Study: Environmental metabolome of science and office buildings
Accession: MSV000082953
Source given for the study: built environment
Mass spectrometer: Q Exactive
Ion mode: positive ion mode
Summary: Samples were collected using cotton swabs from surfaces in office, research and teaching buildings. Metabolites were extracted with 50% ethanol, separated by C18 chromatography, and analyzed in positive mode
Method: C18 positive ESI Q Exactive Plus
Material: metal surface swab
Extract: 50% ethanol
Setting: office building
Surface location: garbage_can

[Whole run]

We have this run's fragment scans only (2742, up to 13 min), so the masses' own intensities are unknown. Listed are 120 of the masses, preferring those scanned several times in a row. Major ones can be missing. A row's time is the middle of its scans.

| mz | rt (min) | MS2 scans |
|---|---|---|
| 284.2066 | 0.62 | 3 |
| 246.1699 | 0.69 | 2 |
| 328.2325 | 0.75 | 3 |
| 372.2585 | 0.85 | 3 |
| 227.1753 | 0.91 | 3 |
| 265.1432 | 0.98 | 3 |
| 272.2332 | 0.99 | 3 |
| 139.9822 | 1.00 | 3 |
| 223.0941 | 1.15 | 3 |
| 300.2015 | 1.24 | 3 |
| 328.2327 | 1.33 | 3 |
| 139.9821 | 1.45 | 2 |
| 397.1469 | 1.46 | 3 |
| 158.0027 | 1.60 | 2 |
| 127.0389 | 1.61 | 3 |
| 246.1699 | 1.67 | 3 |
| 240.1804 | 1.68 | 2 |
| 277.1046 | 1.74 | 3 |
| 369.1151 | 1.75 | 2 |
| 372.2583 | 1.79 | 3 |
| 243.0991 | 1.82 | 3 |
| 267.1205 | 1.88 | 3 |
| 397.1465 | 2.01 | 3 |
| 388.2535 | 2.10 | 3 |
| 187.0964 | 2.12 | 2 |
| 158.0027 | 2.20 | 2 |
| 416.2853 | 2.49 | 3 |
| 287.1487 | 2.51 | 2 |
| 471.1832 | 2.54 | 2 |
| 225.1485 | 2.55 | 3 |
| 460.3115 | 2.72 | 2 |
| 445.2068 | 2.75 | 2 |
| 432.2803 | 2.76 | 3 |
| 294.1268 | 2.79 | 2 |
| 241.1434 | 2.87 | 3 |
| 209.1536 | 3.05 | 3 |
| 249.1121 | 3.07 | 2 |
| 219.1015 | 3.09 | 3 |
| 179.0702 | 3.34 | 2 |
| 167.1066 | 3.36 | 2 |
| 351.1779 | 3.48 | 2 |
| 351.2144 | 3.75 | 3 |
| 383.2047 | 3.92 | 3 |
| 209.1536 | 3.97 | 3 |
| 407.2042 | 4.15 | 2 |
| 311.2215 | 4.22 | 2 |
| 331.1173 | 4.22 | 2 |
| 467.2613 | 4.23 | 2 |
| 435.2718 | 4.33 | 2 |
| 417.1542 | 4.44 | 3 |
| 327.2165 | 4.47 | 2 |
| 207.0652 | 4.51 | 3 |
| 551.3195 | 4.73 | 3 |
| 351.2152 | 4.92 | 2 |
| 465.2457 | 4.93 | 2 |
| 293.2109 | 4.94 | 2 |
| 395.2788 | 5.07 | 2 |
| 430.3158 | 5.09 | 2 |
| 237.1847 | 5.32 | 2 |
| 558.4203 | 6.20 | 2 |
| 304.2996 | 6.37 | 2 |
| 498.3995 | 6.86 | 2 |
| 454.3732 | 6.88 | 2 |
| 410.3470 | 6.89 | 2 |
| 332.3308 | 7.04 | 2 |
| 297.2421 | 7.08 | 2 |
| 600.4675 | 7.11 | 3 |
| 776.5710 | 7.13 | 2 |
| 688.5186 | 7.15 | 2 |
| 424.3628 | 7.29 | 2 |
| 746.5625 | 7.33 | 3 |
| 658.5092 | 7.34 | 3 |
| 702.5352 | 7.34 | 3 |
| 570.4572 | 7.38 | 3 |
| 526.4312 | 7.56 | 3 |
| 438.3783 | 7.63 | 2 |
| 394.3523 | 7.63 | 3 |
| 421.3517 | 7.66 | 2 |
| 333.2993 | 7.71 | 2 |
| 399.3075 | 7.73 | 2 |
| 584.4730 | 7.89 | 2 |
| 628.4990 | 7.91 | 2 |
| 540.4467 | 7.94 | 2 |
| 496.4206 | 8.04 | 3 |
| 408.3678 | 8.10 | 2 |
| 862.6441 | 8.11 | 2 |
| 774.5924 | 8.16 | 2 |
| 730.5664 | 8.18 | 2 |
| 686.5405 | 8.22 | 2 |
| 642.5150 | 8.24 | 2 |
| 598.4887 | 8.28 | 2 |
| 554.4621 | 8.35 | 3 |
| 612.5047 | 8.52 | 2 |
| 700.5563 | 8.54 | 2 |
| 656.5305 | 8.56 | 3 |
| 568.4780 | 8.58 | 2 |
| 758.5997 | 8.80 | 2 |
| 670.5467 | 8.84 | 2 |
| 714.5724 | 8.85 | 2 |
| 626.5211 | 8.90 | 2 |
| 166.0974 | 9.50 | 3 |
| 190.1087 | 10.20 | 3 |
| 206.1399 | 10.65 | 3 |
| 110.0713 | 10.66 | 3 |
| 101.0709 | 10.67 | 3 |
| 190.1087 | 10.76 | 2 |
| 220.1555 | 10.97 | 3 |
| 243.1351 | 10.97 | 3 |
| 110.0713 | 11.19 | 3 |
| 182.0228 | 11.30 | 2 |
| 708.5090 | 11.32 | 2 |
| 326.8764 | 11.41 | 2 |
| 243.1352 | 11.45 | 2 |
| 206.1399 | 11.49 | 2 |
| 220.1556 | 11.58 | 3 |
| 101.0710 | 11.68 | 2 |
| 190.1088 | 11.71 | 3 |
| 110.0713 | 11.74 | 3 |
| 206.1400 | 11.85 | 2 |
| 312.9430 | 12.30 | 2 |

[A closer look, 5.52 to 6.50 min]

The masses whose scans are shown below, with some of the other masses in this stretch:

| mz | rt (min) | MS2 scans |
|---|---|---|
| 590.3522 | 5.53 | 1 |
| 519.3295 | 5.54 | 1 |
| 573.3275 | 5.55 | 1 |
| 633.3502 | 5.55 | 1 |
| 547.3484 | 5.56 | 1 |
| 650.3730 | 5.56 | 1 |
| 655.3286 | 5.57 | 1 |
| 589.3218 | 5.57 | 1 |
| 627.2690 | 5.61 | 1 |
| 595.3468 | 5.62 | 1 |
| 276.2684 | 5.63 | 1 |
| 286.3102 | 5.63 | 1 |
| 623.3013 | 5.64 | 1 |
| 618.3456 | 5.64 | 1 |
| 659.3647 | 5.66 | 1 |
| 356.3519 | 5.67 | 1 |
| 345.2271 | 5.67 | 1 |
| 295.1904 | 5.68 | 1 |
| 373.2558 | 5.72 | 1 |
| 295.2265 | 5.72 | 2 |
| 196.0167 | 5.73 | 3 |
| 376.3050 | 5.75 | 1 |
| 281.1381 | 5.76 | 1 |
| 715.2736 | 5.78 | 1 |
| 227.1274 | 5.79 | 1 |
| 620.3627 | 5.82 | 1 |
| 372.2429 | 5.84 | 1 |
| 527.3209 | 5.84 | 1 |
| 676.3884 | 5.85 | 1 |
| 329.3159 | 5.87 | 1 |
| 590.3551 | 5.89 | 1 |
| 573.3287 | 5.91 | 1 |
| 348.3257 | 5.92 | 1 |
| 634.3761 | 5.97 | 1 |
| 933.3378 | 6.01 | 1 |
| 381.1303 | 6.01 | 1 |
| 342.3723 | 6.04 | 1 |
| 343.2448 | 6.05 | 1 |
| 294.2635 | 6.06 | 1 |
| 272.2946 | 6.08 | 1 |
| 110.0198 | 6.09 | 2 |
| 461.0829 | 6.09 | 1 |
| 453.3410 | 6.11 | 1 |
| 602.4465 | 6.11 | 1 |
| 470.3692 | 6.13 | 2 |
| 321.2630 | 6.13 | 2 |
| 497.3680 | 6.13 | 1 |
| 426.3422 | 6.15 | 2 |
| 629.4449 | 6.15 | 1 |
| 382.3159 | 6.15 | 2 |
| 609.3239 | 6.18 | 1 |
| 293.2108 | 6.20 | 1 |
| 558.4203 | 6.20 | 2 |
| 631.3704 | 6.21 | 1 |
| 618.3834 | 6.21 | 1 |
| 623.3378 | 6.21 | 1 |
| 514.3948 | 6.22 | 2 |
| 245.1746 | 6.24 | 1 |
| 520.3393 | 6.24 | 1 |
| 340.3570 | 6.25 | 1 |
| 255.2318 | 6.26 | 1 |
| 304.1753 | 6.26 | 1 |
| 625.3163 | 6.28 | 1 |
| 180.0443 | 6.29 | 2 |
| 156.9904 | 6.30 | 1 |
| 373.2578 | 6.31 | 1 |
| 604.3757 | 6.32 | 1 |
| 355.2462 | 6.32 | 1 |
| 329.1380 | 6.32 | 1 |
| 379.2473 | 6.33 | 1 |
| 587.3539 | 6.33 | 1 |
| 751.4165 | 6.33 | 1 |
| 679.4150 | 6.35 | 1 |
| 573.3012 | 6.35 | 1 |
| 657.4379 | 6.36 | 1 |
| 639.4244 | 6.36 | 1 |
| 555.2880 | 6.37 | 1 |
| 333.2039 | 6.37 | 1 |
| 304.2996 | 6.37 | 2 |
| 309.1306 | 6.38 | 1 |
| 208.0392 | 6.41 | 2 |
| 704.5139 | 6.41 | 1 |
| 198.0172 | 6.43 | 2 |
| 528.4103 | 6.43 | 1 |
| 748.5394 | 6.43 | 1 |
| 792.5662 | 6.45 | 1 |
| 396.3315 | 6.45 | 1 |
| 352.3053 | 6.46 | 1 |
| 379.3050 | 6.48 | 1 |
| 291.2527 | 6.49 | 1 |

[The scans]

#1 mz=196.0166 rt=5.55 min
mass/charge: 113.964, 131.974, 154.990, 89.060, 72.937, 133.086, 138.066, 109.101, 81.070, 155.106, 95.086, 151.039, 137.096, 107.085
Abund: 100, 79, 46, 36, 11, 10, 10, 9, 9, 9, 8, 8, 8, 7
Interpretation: Likely iron adduct ion: FeC6H10N3O+. Estimated probability 0.60.

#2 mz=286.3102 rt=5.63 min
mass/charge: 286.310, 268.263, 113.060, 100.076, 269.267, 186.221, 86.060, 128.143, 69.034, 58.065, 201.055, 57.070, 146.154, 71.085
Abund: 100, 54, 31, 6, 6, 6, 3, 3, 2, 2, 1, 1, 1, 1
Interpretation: Tentative composition C18H40NO+.

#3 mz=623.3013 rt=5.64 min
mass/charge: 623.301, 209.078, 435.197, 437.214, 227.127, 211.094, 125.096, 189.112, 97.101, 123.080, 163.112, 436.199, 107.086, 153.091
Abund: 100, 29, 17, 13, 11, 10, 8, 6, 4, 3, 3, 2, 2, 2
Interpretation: Tentative composition C30H48NaO12+. Estimated probability 0.58.
Peak formulas, by exact mass: 97.101: C7H13+; 107.086: C8H11+; 123.080: C8H11O+; 125.096: C8H13O+; 153.091: C9H13O2+; 163.112: C11H15O+; 189.112: C9H17O4+; 209.078: C9H14NaO4+; 211.094: C9H16NaO4+; 227.127: C12H19O4+; 435.197: C21H32NaO8+ (loss of C9H16O4); 437.214: C21H34NaO8+ (loss of C9H14O4); 623.301: precursor

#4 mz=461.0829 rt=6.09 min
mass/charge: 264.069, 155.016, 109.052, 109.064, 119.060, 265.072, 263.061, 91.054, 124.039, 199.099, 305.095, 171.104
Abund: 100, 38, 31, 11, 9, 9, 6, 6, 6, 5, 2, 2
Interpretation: [M+H]+ of C21H20N2O6S2; best candidate, uncertain: Pergafast 201, Cc1ccc(S(=O)(=O)NC(=O)Nc2cccc(OS(=O)(=O)c3ccc(C)cc3)c2)cc1. Estimated probability 0.65. Likely class: Benzene and substituted derivatives.
Peak formulas, by exact mass: 91.054: C7H7+; 109.052: C6H7NO+•; 109.064: C7H9O+; 119.060: C7H7N2+; 124.039: C6H6NO2+; 155.016: C7H7O2S+; 264.069: C13H14NO3S+ (loss of C8H7NO3S)
Chance of each structure for C21H20N2O6S2 [M+H]+: Pergafast 201, Cc1ccc(S(=O)(=O)NC(=O)Nc2cccc(OS(=O)(=O)c3ccc(C)cc3)c2)cc1 (0.65); none of these (0.35)

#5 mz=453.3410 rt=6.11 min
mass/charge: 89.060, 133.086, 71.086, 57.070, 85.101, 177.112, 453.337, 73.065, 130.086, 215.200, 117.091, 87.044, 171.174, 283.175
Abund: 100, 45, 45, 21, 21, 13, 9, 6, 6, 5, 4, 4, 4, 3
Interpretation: [M+H]+ of C23H48O8; best candidate, uncertain: CCCCCCCCCOCCOCCOCCOCCOCCOCCOCCO. Estimated probability 0.55.
Peak formulas, by exact mass: 57.070: C4H9+; 71.086: C5H11+; 73.065: C4H9O+; 85.101: C6H13+; 89.060: C4H9O2+; 117.091: C6H13O2+; 133.086: C6H13O3+; 177.112: C8H17O4+; 215.200: C13H27O2+; 453.337: precursor
Chance of each structure for C23H48O8 [M+H]+: CCCCCCCCCOCCOCCOCCOCCOCCOCCOCCO (0.55); CC(C)CCCCCCOCCOCCOCCOCCOCCOCCOCCO (in silico) (0.03); none of these (0.42)

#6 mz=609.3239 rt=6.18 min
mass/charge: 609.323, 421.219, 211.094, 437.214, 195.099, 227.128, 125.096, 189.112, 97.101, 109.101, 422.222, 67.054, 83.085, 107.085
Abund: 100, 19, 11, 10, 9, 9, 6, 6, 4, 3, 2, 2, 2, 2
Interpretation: Tentative composition C30H50NaO11+.
Peak formulas, by exact mass: 67.054: C5H7+; 83.085: C6H11+; 97.101: C7H13+; 107.085: C8H11+; 109.101: C8H13+; 125.096: C8H13O+; 189.112: C9H17O4+; 195.099: C9H16NaO3+; 211.094: C9H16NaO4+; 227.128: C12H19O4+; 421.219: C21H34NaO7+ (loss of C9H16O4); 437.214: C21H34NaO8+ (loss of C9H16O3); 609.323: precursor

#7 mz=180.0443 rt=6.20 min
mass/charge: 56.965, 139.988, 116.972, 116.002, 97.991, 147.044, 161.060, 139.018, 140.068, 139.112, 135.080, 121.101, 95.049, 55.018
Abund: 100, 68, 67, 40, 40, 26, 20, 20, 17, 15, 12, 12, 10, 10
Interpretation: By mass alone: 55.018 C3H3O+.

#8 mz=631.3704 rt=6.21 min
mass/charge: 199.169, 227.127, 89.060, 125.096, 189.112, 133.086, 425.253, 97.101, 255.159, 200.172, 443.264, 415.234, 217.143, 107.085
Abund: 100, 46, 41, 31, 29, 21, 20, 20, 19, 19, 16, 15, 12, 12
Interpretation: Tentative composition C32H55O12+.
Peak formulas, by exact mass: 89.060: C4H9O2+; 97.101: C7H13+; 107.085: C8H11+; 125.096: C8H13O+; 133.086: C6H13O3+; 189.112: C9H17O4+; 199.169: C12H23O2+; 217.143: C11H21O4+; 227.127: C12H19O4+; 255.159: C14H23O4+; 415.234: C21H35O8+; 425.253: C23H37O7+; 443.264: C23H39O8+ (loss of C9H16O4)

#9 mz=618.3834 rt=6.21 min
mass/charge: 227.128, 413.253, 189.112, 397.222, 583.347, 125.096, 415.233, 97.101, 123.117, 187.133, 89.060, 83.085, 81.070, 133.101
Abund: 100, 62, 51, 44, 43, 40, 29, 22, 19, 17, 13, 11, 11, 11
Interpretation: Tentative composition C31H56NO11+.
Peak formulas, by exact mass: 81.070: C6H9+; 83.085: C6H11+; 89.060: C4H9O2+; 97.101: C7H13+; 123.117: C9H15+; 125.096: C8H13O+; 133.101: C10H13+; 187.133: C10H19O3+; 189.112: C9H17O4+; 227.128: C12H19O4+; 397.222: C21H33O7+; 413.253: C22H37O7+; 415.233: C21H35O8+; 583.347: C31H51O10+ (loss of H2O + NH3)

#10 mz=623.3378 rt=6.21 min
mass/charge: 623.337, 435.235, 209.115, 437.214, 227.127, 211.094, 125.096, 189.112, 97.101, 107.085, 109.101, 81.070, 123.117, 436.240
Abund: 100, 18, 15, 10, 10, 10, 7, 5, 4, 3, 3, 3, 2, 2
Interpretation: C31H52NaO11+; most likely C31H52O11 as [M+Na]+. No structure assigned. Estimated probability 0.81.
Peak formulas, by exact mass: 81.070: C6H9+; 97.101: C7H13+; 107.085: C8H11+; 109.101: C8H13+; 123.117: C9H15+; 125.096: C8H13O+; 189.112: C9H17O4+; 209.115: C10H18NaO3+; 211.094: C9H16NaO4+; 227.127: C12H19O4+; 435.235: C22H36NaO7+ (loss of C9H16O4); 437.214: C21H34NaO8+ (loss of C10H18O3); 623.337: precursor

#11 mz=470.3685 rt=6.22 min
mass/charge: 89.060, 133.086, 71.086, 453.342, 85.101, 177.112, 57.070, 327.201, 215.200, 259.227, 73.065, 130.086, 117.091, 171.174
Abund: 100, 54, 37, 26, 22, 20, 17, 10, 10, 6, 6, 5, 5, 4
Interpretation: Comes out with scan 5, and together they fit one molecule, C23H48O8, as [M+H]+ there and [M+NH4]+ here. [M+NH4]+ of C23H48O8; a weak lead is CCCCCCCCCOCCOCCOCCOCCOCCOCCOCCO or something close to it. Estimated probability 0.52. Likely class: Organooxygen compounds.
Peak formulas, by exact mass: 57.070: C4H9+; 71.086: C5H11+; 73.065: C4H9O+; 85.101: C6H13+; 89.060: C4H9O2+; 117.091: C6H13O2+; 133.086: C6H13O3+; 171.174: C11H23O+; 177.112: C8H17O4+; 215.200: C13H27O2+; 327.201: C14H31O8+ (loss of C9H21N); 453.342: C23H49O8+ (loss of NH3)
Chance of each structure for C23H48O8 [M+NH4]+: CCCCCCCCCOCCOCCOCCOCCOCCOCCOCCO (0.39); none of these (0.61)

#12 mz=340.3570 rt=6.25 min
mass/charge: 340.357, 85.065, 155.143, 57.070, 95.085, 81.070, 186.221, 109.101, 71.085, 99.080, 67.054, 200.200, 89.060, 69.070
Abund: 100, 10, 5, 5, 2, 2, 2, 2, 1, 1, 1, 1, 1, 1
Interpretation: C22H46NO+; most likely C22H46NO as [M]+. No structure assigned. Estimated probability 0.83.
Peak formulas, by exact mass: 57.070: C4H9+; 67.054: C5H7+; 69.070: C5H9+; 71.085: C5H11+; 81.070: C6H9+; 85.065: C5H9O+; 95.085: C7H11+; 99.080: C6H11O+; 109.101: C8H13+; 155.143: C10H19O+ (loss of C12H27N); 186.221: C12H28N+ (loss of C10H18O); 340.357: precursor

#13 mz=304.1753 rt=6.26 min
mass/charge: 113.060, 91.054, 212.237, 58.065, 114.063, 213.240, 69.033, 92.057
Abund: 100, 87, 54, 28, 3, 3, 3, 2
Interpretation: Tentative composition C14H26NO6+. Estimated probability 0.65.
Peak formulas, by exact mass: 91.054: C7H7+; 113.060: C6H9O2+ (loss of C8H17NO4)

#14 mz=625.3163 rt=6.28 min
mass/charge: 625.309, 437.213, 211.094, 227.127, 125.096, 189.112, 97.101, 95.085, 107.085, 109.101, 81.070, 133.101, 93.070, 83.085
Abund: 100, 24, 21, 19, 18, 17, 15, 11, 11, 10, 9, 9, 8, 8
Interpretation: By mass alone: 133.101 C10H13+, 125.096 C8H13O+, 109.101 C8H13+, 107.085 C8H11+, 97.101 C7H13+, 95.085 C7H11+, 93.070 C7H9+, 83.085 C6H11+, 81.070 C6H9+.

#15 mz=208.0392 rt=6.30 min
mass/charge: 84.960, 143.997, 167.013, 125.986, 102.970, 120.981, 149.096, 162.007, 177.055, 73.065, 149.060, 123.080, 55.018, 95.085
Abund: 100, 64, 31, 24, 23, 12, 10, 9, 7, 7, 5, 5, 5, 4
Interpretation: Likely calcium adduct ion: CaC7H10N3O2+. A better scan would help confirm this. Estimated probability 0.79.

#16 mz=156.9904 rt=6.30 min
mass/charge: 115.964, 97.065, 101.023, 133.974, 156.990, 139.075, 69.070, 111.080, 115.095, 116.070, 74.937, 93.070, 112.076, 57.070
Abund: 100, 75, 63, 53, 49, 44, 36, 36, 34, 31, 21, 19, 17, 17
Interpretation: No confident match or formula.

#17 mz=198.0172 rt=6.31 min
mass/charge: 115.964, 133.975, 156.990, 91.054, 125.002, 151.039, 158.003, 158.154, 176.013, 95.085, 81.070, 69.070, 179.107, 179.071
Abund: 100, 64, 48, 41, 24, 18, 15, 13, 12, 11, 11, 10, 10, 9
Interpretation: Unassigned.

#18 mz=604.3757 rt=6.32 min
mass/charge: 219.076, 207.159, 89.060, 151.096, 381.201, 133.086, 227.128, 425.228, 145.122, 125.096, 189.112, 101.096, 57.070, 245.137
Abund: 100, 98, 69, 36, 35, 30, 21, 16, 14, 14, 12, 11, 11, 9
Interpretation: By mass alone: 151.096 C6H15O4+, 145.122 C8H17O2+, 133.086 C6H13O3+, 125.096 C8H13O+, 101.096 C6H13O+, 89.060 C4H9O2+, 57.070 C4H9+.

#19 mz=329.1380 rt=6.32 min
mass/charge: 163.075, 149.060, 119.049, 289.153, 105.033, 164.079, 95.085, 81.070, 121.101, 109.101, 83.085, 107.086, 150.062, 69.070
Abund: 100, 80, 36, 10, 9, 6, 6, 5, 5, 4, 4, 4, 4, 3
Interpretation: [M+H]+ of C19H20O5; best candidate, uncertain: 2-(2-benzoyloxyethoxy)ethyl 4-methylbenzoate, Cc1ccc(C(=O)OCCOCCOC(=O)c2ccccc2)cc1. Estimated probability 0.59.
Peak formulas, by exact mass: 81.070: C6H9+; 95.085: C7H11+; 105.033: C7H5O+; 109.101: C8H13+; 119.049: C8H7O+; 121.101: C9H13+; 149.060: C9H9O2+ (loss of C10H12O3); 163.075: C10H11O2+ (loss of C9H10O3)
Chance of each structure for C19H20O5 [M+H]+: 2-(2-benzoyloxyethoxy)ethyl 4-methylbenzoate, Cc1ccc(C(=O)OCCOCCOC(=O)c2ccccc2)cc1 (0.59); none of these (0.41)

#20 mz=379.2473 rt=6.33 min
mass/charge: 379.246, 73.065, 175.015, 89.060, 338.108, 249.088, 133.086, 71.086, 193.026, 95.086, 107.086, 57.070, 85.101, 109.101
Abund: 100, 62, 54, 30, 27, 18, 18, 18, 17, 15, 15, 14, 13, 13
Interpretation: C22H35O5+; most likely C22H34O5 as [M+H]+. No structure assigned. A better scan would help confirm this. Estimated probability 0.78.
Peak formulas, by exact mass: 57.070: C4H9+; 71.086: C5H11+; 73.065: C4H9O+; 85.101: C6H13+; 95.086: C7H11+; 107.086: C8H11+; 109.101: C8H13+; 379.246: precursor

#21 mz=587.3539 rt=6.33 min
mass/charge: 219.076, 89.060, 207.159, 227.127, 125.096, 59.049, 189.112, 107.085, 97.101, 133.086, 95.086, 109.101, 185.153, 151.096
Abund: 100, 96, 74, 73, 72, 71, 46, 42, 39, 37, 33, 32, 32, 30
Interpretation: By mass alone: 133.086 C6H13O3+, 125.096 C8H13O+, 109.101 C8H13+, 107.085 C8H11+, 97.101 C7H13+, 95.086 C7H11+, 89.060 C4H9O2+, 59.049 C3H7O+.

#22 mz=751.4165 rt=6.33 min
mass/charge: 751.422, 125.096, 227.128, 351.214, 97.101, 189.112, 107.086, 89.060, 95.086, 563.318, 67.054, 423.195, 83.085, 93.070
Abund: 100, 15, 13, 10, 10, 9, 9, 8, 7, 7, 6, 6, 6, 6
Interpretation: By mass alone: 125.096 C8H13O+, 107.086 C8H11+, 97.101 C7H13+, 95.086 C7H11+, 93.070 C7H9+, 89.060 C4H9O2+, 83.085 C6H11+, 67.054 C5H7+.

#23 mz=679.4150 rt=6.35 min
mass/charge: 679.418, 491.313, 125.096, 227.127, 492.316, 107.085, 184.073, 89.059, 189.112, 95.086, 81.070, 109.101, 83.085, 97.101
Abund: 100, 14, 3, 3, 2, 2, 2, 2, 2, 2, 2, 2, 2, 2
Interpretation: By mass alone: 125.096 C8H13O+, 109.101 C8H13+, 107.085 C8H11+, 97.101 C7H13+, 95.086 C7H11+, 89.059 C4H9O2+, 83.085 C6H11+, 81.070 C6H9+. Formula candidates: C36H59N2O10+, score 0.09.

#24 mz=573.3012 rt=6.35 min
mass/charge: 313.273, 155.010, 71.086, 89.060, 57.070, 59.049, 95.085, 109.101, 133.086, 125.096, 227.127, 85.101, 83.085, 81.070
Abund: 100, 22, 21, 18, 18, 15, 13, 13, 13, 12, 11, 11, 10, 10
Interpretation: Probably LPI 16:0, C25H49O12P, as [M+H]+. Estimated probability 0.74.
Peak formulas, by exact mass: 57.070: C4H9+; 59.049: C3H7O+; 71.086: C5H11+; 81.070: C6H9+; 83.085: C6H11+; 85.101: C6H13+; 89.060: C4H9O2+; 95.085: C7H11+; 109.101: C8H13+; 125.096: C8H13O+; 133.086: C6H13O3+; 155.010: C3H8O5P+; 227.127: C12H19O4+; 313.273: C19H37O3+

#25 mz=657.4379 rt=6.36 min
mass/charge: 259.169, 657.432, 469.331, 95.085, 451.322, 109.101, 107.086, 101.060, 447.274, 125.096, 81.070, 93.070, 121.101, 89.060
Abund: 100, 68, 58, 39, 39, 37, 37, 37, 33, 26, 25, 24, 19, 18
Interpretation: Formula candidates: C39H61O8+, score 0.57. If right, neutral C39H60O8, [M+H]+. Under C39H61O8+: peaks explained: 469.331 C30H45O4+, 451.322 C30H43O3+, 447.274 C26H39O6+, 259.169 C17H23O2+, 125.096 C8H13O+, 121.101 C9H13+, 109.101 C8H13+, 107.086 C8H11+, 101.060 C5H9O2+, 95.085 C7H11+, 93.070 C7H9+, 81.070 C6H9+.

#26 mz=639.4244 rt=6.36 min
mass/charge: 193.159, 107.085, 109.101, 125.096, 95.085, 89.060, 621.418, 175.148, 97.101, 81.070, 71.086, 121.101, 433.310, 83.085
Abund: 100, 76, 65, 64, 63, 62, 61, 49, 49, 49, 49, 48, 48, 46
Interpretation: By mass alone: 125.096 C8H13O+, 121.101 C9H13+, 109.101 C8H13+, 107.085 C8H11+, 97.101 C7H13+, 95.085 C7H11+, 89.060 C4H9O2+, 83.085 C6H11+, 81.070 C6H9+, 71.086 C5H11+.

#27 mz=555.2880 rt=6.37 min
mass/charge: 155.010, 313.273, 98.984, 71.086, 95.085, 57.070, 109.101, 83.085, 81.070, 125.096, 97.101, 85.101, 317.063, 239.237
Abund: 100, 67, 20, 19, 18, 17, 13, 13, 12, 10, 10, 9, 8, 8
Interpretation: By mass alone: 125.096 C8H13O+, 109.101 C8H13+, 97.101 C7H13+, 95.085 C7H11+, 85.101 C6H13+, 83.085 C6H11+, 81.070 C6H9+, 71.086 C5H11+, 57.070 C4H9+.

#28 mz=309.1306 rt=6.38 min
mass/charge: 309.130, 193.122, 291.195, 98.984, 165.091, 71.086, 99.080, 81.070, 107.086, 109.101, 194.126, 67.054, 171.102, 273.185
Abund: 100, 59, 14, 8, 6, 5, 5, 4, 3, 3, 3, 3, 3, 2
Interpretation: C14H22NaO6+; most likely C14H22O6 as [M+Na]+. No structure assigned. This ion alone may not settle the call. Estimated probability 0.75.
Peak formulas, by exact mass: 67.054: C5H7+; 71.086: C5H11+; 81.070: C6H9+; 99.080: C6H11O+; 107.086: C8H11+; 109.101: C8H13+; 165.091: C10H13O2+ (loss of C4H9NaO4); 171.102: C9H15O3+ (loss of C5H7NaO3); 193.122: C12H17O2+ (loss of C2H5NaO4); 309.130: precursor

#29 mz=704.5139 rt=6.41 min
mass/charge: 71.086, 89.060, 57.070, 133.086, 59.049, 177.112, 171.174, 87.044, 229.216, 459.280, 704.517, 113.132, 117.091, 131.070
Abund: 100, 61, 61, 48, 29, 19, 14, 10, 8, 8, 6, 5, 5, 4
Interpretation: C34H74NO13+; most likely C34H70O13 as [M+NH4]+. No structure assigned. Estimated probability 0.83. Likely class: Organooxygen compounds.
Peak formulas, by exact mass: 57.070: C4H9+; 59.049: C3H7O+; 71.086: C5H11+; 87.044: C4H7O2+; 89.060: C4H9O2+; 113.132: C8H17+; 117.091: C6H13O2+; 131.070: C6H11O3+; 133.086: C6H13O3+; 171.174: C11H23O+; 177.112: C8H17O4+; 229.216: C14H29O2+; 459.280: C20H43O11+; 704.517: precursor
Chance of each structure for C34H70O13 [M+NH4]+: CCCCCCCCOCC(C)OCC(C)OCCOCCOCCOCCOCCOCCOCCOCCOCCOCCO (in silico) (0.21); none of these (0.79)

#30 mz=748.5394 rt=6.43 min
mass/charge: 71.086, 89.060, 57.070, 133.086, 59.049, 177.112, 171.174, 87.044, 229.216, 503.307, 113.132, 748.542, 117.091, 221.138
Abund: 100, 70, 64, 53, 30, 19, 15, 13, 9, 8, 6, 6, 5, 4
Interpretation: [M+NH4]+ of C36H74O14; a weak lead is CCCCCCCCCCOCCOCCOCCOCCOCCOCCOCCOCCOCCOCCOCCOCCOCCO or something close to it. Estimated probability 0.56.
Peak formulas, by exact mass: 57.070: C4H9+; 59.049: C3H7O+; 71.086: C5H11+; 87.044: C4H7O2+; 89.060: C4H9O2+; 113.132: C8H17+; 117.091: C6H13O2+; 133.086: C6H13O3+; 171.174: C11H23O+; 177.112: C8H17O4+; 221.138: C10H21O5+; 229.216: C14H29O2+; 503.307: C22H47O12+; 748.542: precursor

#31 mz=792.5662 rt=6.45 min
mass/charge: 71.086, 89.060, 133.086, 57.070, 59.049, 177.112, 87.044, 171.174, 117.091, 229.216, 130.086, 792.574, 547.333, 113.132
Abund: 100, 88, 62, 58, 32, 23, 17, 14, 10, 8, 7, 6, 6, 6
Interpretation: [M+NH4]+ of C38H78O15; a weak lead is CCCCCCCCCCOCCOCCOCCOCCOCCOCCOCCOCCOCCOCCOCCOCCOCCOCCO or something close to it. A better scan would help confirm this. Estimated probability 0.64.
Peak formulas, by exact mass: 57.070: C4H9+; 59.049: C3H7O+; 71.086: C5H11+; 87.044: C4H7O2+; 89.060: C4H9O2+; 113.132: C8H17+; 117.091: C6H13O2+; 133.086: C6H13O3+; 171.174: C11H23O+; 177.112: C8H17O4+; 229.216: C14H29O2+; 547.333: C24H51O13+; 792.574: precursor

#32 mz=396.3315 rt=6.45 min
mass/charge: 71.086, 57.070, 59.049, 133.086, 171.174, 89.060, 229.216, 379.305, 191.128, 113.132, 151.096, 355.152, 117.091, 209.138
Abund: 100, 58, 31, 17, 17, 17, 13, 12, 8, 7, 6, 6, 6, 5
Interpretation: C20H46NO6+; most likely C20H42O6 as [M+NH4]+. No structure assigned. Estimated probability 0.99. Likely class: Organooxygen compounds.
Peak formulas, by exact mass: 57.070: C4H9+; 59.049: C3H7O+; 71.086: C5H11+; 89.060: C4H9O2+; 113.132: C8H17+; 117.091: C6H13O2+; 133.086: C6H13O3+; 151.096: C6H15O4+; 171.174: C11H23O+; 191.128: C9H19O4+; 209.138: C9H21O5+ (loss of C11H25NO); 379.305: C20H43O6+ (loss of NH3)
Chance of each structure for C20H42O6 [M+NH4]+: CCCCCCCCOCC(C)OCC(C)OCCOCCOCCO (in silico) (0.07); CCCCC(CC)COCC(C)OCC(C)OCCOCCOCCO (in silico) (0.04); none of these (0.89)

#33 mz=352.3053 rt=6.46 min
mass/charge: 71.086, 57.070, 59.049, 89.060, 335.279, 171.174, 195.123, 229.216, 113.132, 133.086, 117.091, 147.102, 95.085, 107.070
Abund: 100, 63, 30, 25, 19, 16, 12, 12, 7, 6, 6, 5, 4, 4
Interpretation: C18H42NO5+; most likely C18H38O5 as [M+NH4]+. No structure assigned. Estimated probability 0.90.
Peak formulas, by exact mass: 57.070: C4H9+; 59.049: C3H7O+; 71.086: C5H11+; 95.085: C7H11+; 107.070: C4H11O3+; 113.132: C8H17+; 117.091: C6H13O2+; 147.102: C7H15O3+; 171.174: C11H23O+; 195.123: C8H19O5+ (loss of C10H23N); 335.279: C18H39O5+ (loss of NH3)
Chance of each structure for C18H38O5 [M+NH4]+: 2-[2-[2-(2-decoxyethoxy)ethoxy]ethoxy]ethanol, CCCCCCCCCCOCCOCCOCCOCCO (0.09); CCCCCCCCOCC(C)OCC(C)OCCOCCO (in silico) (0.05); CCCCC(CC)COCC(C)OCC(C)OCCOCCO (in silico) (0.03); none of these (0.83)

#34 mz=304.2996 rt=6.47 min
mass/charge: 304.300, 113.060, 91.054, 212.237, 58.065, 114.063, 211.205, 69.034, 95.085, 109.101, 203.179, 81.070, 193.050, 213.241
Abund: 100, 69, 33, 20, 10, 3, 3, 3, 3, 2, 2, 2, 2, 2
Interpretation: Composition C21H38N+; not identified further.

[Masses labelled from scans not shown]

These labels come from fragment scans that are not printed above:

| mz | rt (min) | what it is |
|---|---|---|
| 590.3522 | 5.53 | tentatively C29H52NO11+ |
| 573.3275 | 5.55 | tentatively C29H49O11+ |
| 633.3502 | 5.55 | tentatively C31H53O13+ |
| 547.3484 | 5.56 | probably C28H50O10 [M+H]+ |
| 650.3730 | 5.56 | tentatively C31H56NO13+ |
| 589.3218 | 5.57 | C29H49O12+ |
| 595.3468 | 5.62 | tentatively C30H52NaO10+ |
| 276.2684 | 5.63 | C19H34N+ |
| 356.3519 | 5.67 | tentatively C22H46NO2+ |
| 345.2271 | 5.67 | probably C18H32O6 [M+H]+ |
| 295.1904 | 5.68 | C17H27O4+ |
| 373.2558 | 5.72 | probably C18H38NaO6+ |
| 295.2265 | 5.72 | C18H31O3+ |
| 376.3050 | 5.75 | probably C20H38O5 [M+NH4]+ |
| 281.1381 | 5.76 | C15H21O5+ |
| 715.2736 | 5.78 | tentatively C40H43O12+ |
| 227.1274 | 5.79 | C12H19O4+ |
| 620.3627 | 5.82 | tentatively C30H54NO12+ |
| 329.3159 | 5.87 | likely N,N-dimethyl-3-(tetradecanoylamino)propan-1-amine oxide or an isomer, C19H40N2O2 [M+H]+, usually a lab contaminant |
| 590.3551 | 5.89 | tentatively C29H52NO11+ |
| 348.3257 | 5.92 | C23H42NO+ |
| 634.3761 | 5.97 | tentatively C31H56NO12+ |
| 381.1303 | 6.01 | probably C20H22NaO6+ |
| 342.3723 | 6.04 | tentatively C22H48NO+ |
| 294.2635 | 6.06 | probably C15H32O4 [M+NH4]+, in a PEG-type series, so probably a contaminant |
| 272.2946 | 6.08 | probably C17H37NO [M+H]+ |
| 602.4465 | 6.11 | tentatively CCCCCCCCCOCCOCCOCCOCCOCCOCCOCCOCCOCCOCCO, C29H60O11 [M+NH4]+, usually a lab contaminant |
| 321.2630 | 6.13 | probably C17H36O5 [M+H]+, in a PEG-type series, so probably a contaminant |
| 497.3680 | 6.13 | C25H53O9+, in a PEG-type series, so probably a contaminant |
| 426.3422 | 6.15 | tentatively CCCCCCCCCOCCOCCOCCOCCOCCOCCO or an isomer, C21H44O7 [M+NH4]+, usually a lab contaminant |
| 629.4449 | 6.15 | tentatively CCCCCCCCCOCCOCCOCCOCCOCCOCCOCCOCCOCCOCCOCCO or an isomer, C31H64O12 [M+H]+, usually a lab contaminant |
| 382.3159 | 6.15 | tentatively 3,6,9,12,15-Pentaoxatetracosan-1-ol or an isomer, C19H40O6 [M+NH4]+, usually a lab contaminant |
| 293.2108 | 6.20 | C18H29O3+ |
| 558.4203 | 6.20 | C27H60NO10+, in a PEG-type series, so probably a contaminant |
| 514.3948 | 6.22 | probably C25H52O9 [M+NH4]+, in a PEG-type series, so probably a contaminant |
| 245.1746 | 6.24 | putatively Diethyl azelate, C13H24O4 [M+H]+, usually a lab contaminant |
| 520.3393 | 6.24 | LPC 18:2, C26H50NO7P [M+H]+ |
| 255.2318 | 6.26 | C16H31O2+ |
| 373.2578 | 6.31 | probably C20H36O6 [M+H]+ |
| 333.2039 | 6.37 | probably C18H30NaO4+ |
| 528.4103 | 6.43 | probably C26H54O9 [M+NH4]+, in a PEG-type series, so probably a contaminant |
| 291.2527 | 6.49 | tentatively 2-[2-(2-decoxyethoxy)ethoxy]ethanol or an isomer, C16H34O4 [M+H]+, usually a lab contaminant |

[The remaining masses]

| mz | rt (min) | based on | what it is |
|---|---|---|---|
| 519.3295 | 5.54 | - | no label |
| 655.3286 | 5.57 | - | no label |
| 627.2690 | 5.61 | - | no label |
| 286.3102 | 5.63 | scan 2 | tentatively C18H40NO+ |
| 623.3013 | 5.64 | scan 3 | tentatively C30H48NaO12+ |
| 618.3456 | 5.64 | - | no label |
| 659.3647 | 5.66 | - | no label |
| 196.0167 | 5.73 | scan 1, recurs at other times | probably an iron adduct ion (perhaps background, or a peak's tail) |
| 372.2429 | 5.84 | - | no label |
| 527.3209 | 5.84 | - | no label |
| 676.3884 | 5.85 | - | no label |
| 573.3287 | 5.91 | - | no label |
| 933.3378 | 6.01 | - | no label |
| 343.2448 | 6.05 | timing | probably [M+Na]+ of the molecule that gives 321.2630 (C17H36O5), in a PEG-type series, so probably a contaminant |
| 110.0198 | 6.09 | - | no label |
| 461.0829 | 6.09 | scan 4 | tentatively Pergafast 201, C21H20N2O6S2 [M+H]+ |
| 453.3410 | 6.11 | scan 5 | tentatively CCCCCCCCCOCCOCCOCCOCCOCCOCCOCCO, C23H48O8 [M+H]+, usually a lab contaminant |
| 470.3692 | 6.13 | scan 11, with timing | probably [M+NH4]+ of the molecule that gives 453.3410 (tentatively CCCCCCCCCOCCOCCOCCOCCOCCOCCOCCO), usually a lab contaminant |
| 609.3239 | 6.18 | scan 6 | tentatively C30H50NaO11+ |
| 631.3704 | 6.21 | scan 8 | tentatively C32H55O12+ |
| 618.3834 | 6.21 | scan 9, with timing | probably [M+NH4]+ of the molecule that gives 623.3378 (C31H52O11) |
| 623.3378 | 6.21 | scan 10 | probably C31H52O11 [M+Na]+ |
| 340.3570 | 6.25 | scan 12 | probably C22H46NO [M]+ |
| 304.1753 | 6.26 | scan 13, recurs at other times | tentatively C14H26NO6+ (perhaps background, or a peak's tail) |
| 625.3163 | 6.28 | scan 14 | no label |
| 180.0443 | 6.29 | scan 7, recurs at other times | no label (perhaps background, or a peak's tail) |
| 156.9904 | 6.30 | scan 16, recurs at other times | no label (perhaps background, or a peak's tail) |
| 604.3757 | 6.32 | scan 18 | no label |
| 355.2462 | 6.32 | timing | probably [M+H-H2O]+ of the molecule that gives 373.2578 (C20H36O6) |
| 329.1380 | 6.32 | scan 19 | tentatively 2-(2-benzoyloxyethoxy)ethyl 4-methylbenzoate, C19H20O5 [M+H]+, usually a lab contaminant |
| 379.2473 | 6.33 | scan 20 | probably C22H34O5 [M+H]+ |
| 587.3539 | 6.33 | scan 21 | no label |
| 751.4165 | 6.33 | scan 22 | no label |
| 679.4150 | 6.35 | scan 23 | no label |
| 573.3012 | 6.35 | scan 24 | likely LPI 16:0, C25H49O12P [M+H]+ |
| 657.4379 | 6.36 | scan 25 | no label |
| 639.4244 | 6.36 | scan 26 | no label |
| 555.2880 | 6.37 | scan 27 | no label |
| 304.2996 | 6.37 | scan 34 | probably C21H38N+ |
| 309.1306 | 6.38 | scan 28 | probably C14H22O6 [M+Na]+ |
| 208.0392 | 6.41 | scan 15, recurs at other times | probably a calcium adduct ion (perhaps background, or a peak's tail) |
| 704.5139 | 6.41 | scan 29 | probably C34H70O13 [M+NH4]+, in a PEG-type series, so probably a contaminant |
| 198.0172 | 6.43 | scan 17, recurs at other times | no label (perhaps background, or a peak's tail) |
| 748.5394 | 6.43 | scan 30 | tentatively CCCCCCCCCCOCCOCCOCCOCCOCCOCCOCCOCCOCCOCCOCCOCCOCCO or an isomer, C36H74O14 [M+NH4]+, usually a lab contaminant |
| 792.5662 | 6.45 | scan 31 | tentatively CCCCCCCCCCOCCOCCOCCOCCOCCOCCOCCOCCOCCOCCOCCOCCOCCOCCO or an isomer, C38H78O15 [M+NH4]+, usually a lab contaminant |
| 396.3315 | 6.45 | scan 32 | probably C20H42O6 [M+NH4]+, in a PEG-type series, so probably a contaminant |
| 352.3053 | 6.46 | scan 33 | probably C18H38O5 [M+NH4]+, in a PEG-type series, so probably a contaminant |
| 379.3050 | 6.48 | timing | probably [M+H]+ of the molecule that gives 396.3315 (C20H42O6), in a PEG-type series, so probably a contaminant |

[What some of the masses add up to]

- At 6.11 min, 2 masses probably come from one molecule, tentatively CCCCCCCCCOCCOCCOCCOCCOCCOCCOCCO (C23H48O8), usually a lab contaminant: 453.3410 [M+H]+ and 470.3692 [M+NH4]+.
- At 6.13 min, 2 masses probably come from one molecule, C17H36O5, in a PEG-type series, so probably a contaminant: 321.2630 [M+H]+ and 343.2448 [M+Na]+.
- At 6.21 min, 2 masses probably come from one molecule, C31H52O11: 623.3378 [M+Na]+ and 618.3834 [M+NH4]+.
- At 6.31 min, 2 masses probably come from one molecule, C20H36O6: 373.2578 [M+H]+ and 355.2462 [M+H-H2O]+.
- At 6.45 min, 2 masses probably come from one molecule, C20H42O6, in a PEG-type series, so probably a contaminant: 396.3315 [M+NH4]+ and 379.3050 [M+H]+.